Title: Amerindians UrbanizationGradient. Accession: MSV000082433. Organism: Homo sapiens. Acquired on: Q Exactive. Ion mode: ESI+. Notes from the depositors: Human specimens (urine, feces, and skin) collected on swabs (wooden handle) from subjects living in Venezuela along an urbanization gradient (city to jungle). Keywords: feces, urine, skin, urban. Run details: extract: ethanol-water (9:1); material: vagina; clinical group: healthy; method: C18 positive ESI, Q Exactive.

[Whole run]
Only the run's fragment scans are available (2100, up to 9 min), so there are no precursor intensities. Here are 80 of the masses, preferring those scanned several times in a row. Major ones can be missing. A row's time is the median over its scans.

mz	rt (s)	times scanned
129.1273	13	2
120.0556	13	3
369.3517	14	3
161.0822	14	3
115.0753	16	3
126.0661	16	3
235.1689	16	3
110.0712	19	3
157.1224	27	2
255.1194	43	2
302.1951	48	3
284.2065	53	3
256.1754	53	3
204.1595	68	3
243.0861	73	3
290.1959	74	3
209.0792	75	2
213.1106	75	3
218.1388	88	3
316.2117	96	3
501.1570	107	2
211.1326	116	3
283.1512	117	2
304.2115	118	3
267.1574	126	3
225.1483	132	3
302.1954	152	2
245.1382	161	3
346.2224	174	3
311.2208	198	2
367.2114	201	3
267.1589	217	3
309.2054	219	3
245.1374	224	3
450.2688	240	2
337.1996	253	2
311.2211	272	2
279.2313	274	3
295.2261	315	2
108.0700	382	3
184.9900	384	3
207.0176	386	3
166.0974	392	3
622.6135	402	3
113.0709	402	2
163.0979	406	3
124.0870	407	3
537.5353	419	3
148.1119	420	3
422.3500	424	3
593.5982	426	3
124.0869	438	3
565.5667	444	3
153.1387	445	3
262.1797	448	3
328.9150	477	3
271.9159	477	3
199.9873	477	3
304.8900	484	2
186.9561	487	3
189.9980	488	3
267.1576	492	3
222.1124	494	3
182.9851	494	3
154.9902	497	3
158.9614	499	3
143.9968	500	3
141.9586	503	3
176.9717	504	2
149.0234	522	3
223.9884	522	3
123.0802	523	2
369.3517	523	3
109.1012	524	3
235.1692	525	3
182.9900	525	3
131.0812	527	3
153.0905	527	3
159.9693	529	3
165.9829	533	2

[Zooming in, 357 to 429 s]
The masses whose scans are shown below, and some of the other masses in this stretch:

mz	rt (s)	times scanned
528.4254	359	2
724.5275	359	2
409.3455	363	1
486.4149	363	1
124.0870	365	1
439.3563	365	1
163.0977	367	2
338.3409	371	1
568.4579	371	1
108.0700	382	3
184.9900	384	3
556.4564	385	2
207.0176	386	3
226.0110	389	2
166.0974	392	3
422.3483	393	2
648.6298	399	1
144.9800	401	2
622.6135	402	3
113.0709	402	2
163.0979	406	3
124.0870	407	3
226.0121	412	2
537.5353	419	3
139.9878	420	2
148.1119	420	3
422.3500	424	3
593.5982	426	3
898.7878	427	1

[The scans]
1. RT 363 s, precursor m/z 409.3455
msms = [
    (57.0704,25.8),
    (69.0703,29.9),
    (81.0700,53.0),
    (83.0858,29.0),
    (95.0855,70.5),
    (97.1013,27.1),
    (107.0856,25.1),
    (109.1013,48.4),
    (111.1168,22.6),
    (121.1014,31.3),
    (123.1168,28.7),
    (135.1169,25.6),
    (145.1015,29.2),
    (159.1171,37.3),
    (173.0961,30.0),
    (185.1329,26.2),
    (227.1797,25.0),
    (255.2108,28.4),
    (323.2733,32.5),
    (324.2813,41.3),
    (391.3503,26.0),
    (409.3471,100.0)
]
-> Ion formula C29H45O+; adduct and structure open. Likely class: Steroids and steroid derivatives.
Fragment ions:
  57.0704: C4H9+
  69.0703: C5H9+
  81.0700: C6H9+
  83.0858: C6H11+
  95.0855: C7H11+
  97.1013: C7H13+
  107.0856: C8H11+
  109.1013: C8H13+
  111.1168: C8H15+
  123.1168: C9H15+
  135.1169: C10H15+
  145.1015: C11H13+
  159.1171: C12H15+
  173.0961: C12H13O+
  185.1329: C14H17+
  227.1797: C17H23+
  255.2108: C19H27+
  323.2733: C24H35+ loss of C5H10O
  324.2813: C24H36+•
  409.3471: precursor

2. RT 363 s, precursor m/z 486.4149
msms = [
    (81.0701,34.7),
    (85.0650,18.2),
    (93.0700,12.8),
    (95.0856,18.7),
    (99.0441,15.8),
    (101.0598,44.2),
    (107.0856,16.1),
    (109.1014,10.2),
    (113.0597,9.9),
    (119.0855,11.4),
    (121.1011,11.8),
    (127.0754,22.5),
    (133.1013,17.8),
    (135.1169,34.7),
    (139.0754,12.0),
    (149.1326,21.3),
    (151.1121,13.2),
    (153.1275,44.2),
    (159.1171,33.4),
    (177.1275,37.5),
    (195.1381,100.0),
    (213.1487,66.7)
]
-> C28H56NO5+; most likely C28H52O5 as [M+NH4]+. No structure assigned.
Fragment ions:
  81.0701: C6H9+
  85.0650: C5H9O+
  93.0700: C7H9+
  95.0856: C7H11+
  99.0441: C5H7O2+
  101.0598: C5H9O2+
  107.0856: C8H11+
  109.1014: C8H13+
  113.0597: C6H9O2+
  119.0855: C9H11+
  127.0754: C7H11O2+
  135.1169: C10H15+
  139.0754: C8H11O2+
  149.1326: C11H17+
  151.1121: C10H15O+
  153.1275: C10H17O+
  159.1171: C12H15+
  177.1275: C12H17O+
  195.1381: C12H19O2+
  213.1487: C12H21O3+

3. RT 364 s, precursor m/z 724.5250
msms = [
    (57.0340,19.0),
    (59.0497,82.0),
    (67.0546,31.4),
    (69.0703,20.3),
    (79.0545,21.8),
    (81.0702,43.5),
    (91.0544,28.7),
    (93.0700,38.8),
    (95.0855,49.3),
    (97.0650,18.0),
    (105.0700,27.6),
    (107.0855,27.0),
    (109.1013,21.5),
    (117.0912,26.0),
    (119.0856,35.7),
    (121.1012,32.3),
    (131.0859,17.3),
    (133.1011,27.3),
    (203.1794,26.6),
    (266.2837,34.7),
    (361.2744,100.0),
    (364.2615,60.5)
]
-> Ion formula C41H75NO7P+; adduct and structure open. Likely class: Glycerophospholipids.
Fragment ions:
  57.0340: C3H5O+
  59.0497: C3H7O+
  67.0546: C5H7+
  69.0703: C5H9+
  79.0545: C6H7+
  81.0702: C6H9+
  91.0544: C7H7+
  93.0700: C7H9+
  95.0855: C7H11+
  97.0650: C6H9O+
  105.0700: C8H9+
  107.0855: C8H11+
  109.1013: C8H13+
  117.0912: C6H13O2+
  119.0856: C9H11+
  131.0859: C10H11+
  203.1794: C15H23+
  266.2837: C18H36N+
  361.2744: C23H37O3+
  364.2615: C18H39NO4P+

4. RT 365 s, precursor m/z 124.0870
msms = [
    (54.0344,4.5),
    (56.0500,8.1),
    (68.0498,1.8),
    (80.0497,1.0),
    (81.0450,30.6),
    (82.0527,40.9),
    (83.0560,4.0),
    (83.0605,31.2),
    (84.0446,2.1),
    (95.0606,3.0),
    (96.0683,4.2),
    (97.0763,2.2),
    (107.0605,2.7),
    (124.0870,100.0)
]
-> Ion formula C6H10N3+; adduct and structure open.
Fragment ions:
  54.0344: C3H4N+ loss of C3H6N2
  56.0500: C3H6N+ loss of C3H4N2
  68.0498: C4H6N+ loss of C2H4N2
  81.0450: C4H5N2+ loss of C2H5N
  83.0605: C4H7N2+ loss of C2H3N
  95.0606: C5H7N2+ loss of CH3N
  97.0763: C5H9N2+ loss of HCN
  107.0605: C6H7N2+ loss of NH3
  124.0870: precursor

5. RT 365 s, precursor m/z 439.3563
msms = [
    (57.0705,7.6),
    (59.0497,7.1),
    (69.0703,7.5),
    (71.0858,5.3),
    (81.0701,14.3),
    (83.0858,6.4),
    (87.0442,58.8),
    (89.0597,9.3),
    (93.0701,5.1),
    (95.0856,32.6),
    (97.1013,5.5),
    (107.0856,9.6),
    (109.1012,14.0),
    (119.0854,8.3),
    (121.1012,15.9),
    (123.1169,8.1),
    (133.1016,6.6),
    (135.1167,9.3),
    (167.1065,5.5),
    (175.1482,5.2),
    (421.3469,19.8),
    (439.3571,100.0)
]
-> Ion formula C30H47O2+; adduct and structure open.
Fragment ions:
  57.0705: C4H9+
  59.0497: C3H7O+
  69.0703: C5H9+
  71.0858: C5H11+
  81.0701: C6H9+
  83.0858: C6H11+
  87.0442: C4H7O2+
  93.0701: C7H9+
  95.0856: C7H11+
  97.1013: C7H13+
  107.0856: C8H11+
  109.1012: C8H13+
  119.0854: C9H11+
  123.1169: C9H15+
  135.1167: C10H15+
  167.1065: C10H15O2+
  175.1482: C13H19+
  421.3469: C30H45O+ loss of H2O
  439.3571: precursor

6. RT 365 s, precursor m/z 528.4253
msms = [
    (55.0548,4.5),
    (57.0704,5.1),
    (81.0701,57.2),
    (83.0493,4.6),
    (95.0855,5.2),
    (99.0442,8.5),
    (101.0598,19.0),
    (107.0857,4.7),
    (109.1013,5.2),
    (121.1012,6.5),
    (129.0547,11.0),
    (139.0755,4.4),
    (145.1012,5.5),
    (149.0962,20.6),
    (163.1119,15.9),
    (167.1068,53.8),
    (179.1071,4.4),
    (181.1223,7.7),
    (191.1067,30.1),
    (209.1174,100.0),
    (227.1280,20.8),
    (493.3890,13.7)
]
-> C30H58NO6+; most likely C30H54O6 as [M+NH4]+. No structure assigned.
Fragment ions:
  55.0548: C4H7+
  57.0704: C4H9+
  81.0701: C6H9+
  83.0493: C5H7O+
  95.0855: C7H11+
  99.0442: C5H7O2+
  101.0598: C5H9O2+
  107.0857: C8H11+
  109.1013: C8H13+
  129.0547: C6H9O3+
  139.0755: C8H11O2+
  145.1012: C11H13+
  149.0962: C10H13O+
  163.1119: C11H15O+
  167.1068: C10H15O2+
  179.1071: C11H15O2+
  181.1223: C11H17O2+
  191.1067: C12H15O2+
  209.1174: C12H17O3+
  227.1280: C12H19O4+
  493.3890: C30H53O5+ loss of H2O + NH3

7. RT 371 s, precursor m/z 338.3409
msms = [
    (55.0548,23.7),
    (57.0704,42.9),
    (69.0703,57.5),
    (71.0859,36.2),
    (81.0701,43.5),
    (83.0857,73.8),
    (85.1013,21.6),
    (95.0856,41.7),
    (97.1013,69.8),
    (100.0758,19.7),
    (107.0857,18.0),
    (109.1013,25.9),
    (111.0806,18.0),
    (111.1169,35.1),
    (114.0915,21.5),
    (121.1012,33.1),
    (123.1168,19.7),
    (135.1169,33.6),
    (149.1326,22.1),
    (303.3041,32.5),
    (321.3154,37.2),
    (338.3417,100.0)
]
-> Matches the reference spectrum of FA 22:1 amide: C22H43NO, ion [M+H]+. Compound class: fatty acid amide.
Fragment ions:
  55.0548: C4H7+
  57.0704: C4H9+
  69.0703: C5H9+
  71.0859: C5H11+
  81.0701: C6H9+
  83.0857: C6H11+
  85.1013: C6H13+
  95.0856: C7H11+
  97.1013: C7H13+
  100.0758: C5H10NO+
  107.0857: C8H11+
  109.1013: C8H13+
  111.0806: C7H11O+
  111.1169: C8H15+
  114.0915: C6H12NO+
  123.1168: C9H15+
  135.1169: C10H15+
  149.1326: C11H17+
  303.3041: C22H39+ loss of H2O + NH3
  321.3154: C22H41O+ loss of NH3
  338.3417: precursor

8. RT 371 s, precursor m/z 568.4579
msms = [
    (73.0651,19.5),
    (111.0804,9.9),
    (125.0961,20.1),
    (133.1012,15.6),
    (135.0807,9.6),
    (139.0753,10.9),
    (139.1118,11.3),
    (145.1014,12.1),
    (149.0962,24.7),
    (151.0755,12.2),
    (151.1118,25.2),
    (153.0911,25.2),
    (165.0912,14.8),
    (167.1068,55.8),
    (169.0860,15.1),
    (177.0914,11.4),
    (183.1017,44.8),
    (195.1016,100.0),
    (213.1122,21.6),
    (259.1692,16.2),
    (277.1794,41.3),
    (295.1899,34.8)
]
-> C33H62NO6+; most likely C33H58O6 as [M+NH4]+. No structure assigned.
Fragment ions:
  73.0651: C4H9O+
  111.0804: C7H11O+
  139.0753: C8H11O2+
  139.1118: C9H15O+
  145.1014: C11H13+
  149.0962: C10H13O+
  151.0755: C9H11O2+
  151.1118: C10H15O+
  153.0911: C9H13O2+
  165.0912: C10H13O2+
  167.1068: C10H15O2+
  169.0860: C9H13O3+
  177.0914: C11H13O2+
  183.1017: C10H15O3+
  195.1016: C11H15O3+
  213.1122: C11H17O4+
  259.1692: C17H23O2+
  277.1794: C17H25O3+
  295.1899: C17H27O4+

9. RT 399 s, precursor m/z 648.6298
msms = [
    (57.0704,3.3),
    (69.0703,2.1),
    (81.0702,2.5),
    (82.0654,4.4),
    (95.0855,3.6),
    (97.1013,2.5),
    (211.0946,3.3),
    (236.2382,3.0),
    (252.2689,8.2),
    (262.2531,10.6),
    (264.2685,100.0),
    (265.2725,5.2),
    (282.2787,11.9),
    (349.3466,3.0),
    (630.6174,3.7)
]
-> Cer 18:1;O2/24:1, C42H81NO3, [M+H]+; ceramide by its class-specific fragments. Double-bond positions are not determined.
Fragment ions:
  82.0654: C5H8N+
  252.2689: C17H34N+
  262.2531: C18H32N+
  264.2685: C18H34N+
  282.2787: C18H36NO+

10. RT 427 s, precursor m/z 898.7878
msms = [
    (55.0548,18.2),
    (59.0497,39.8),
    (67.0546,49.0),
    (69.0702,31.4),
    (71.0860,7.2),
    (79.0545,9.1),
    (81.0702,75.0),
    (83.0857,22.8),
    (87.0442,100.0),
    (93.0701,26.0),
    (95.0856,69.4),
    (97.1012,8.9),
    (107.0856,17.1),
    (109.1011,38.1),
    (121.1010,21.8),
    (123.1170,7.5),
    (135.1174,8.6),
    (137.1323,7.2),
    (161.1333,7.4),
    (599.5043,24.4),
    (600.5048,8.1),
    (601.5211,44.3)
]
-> Ion formula probably C55H105NNaO6+. This ion alone may not settle the call.
Fragment ions:
  55.0548: C4H7+
  59.0497: C3H7O+
  67.0546: C5H7+
  69.0702: C5H9+
  71.0860: C5H11+
  79.0545: C6H7+
  81.0702: C6H9+
  83.0857: C6H11+
  87.0442: C4H7O2+
  93.0701: C7H9+
  95.0856: C7H11+
  97.1012: C7H13+
  107.0856: C8H11+
  109.1011: C8H13+
  123.1170: C9H15+
  135.1174: C10H15+
  137.1323: C10H17+
  161.1333: C12H17+
  599.5043: C37H68NaO4+
  601.5211: C39H69O4+

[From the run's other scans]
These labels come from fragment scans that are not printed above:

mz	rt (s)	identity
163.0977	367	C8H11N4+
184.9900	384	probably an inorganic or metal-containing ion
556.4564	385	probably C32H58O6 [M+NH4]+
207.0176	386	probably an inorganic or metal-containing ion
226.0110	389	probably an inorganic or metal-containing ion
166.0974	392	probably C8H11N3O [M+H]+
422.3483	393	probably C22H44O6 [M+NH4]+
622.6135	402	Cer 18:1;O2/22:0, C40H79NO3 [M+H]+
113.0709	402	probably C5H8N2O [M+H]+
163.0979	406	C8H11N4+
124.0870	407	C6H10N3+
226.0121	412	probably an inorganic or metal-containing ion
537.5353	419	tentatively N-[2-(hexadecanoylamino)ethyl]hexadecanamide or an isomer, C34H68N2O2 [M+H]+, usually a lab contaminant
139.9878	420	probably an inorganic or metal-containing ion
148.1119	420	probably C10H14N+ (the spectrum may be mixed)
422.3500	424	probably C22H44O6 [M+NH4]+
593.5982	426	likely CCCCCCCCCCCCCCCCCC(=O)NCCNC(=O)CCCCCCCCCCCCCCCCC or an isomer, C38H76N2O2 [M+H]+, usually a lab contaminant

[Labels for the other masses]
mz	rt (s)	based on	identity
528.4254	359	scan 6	probably C30H54O6 [M+NH4]+
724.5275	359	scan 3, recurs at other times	C41H75NO7P+ (perhaps background, or a peak's tail)
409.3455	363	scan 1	C29H45O+
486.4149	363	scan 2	probably C28H52O5 [M+NH4]+
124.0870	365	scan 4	C6H10N3+
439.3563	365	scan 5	C30H47O2+
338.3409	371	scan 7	putatively FA 22:1 amide, C22H43NO [M+H]+, usually a lab contaminant
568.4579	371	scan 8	probably C33H58O6 [M+NH4]+
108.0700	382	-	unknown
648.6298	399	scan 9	Cer 18:1;O2/24:1, C42H81NO3 [M+H]+
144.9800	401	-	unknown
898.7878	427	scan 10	tentatively C55H105NNaO6+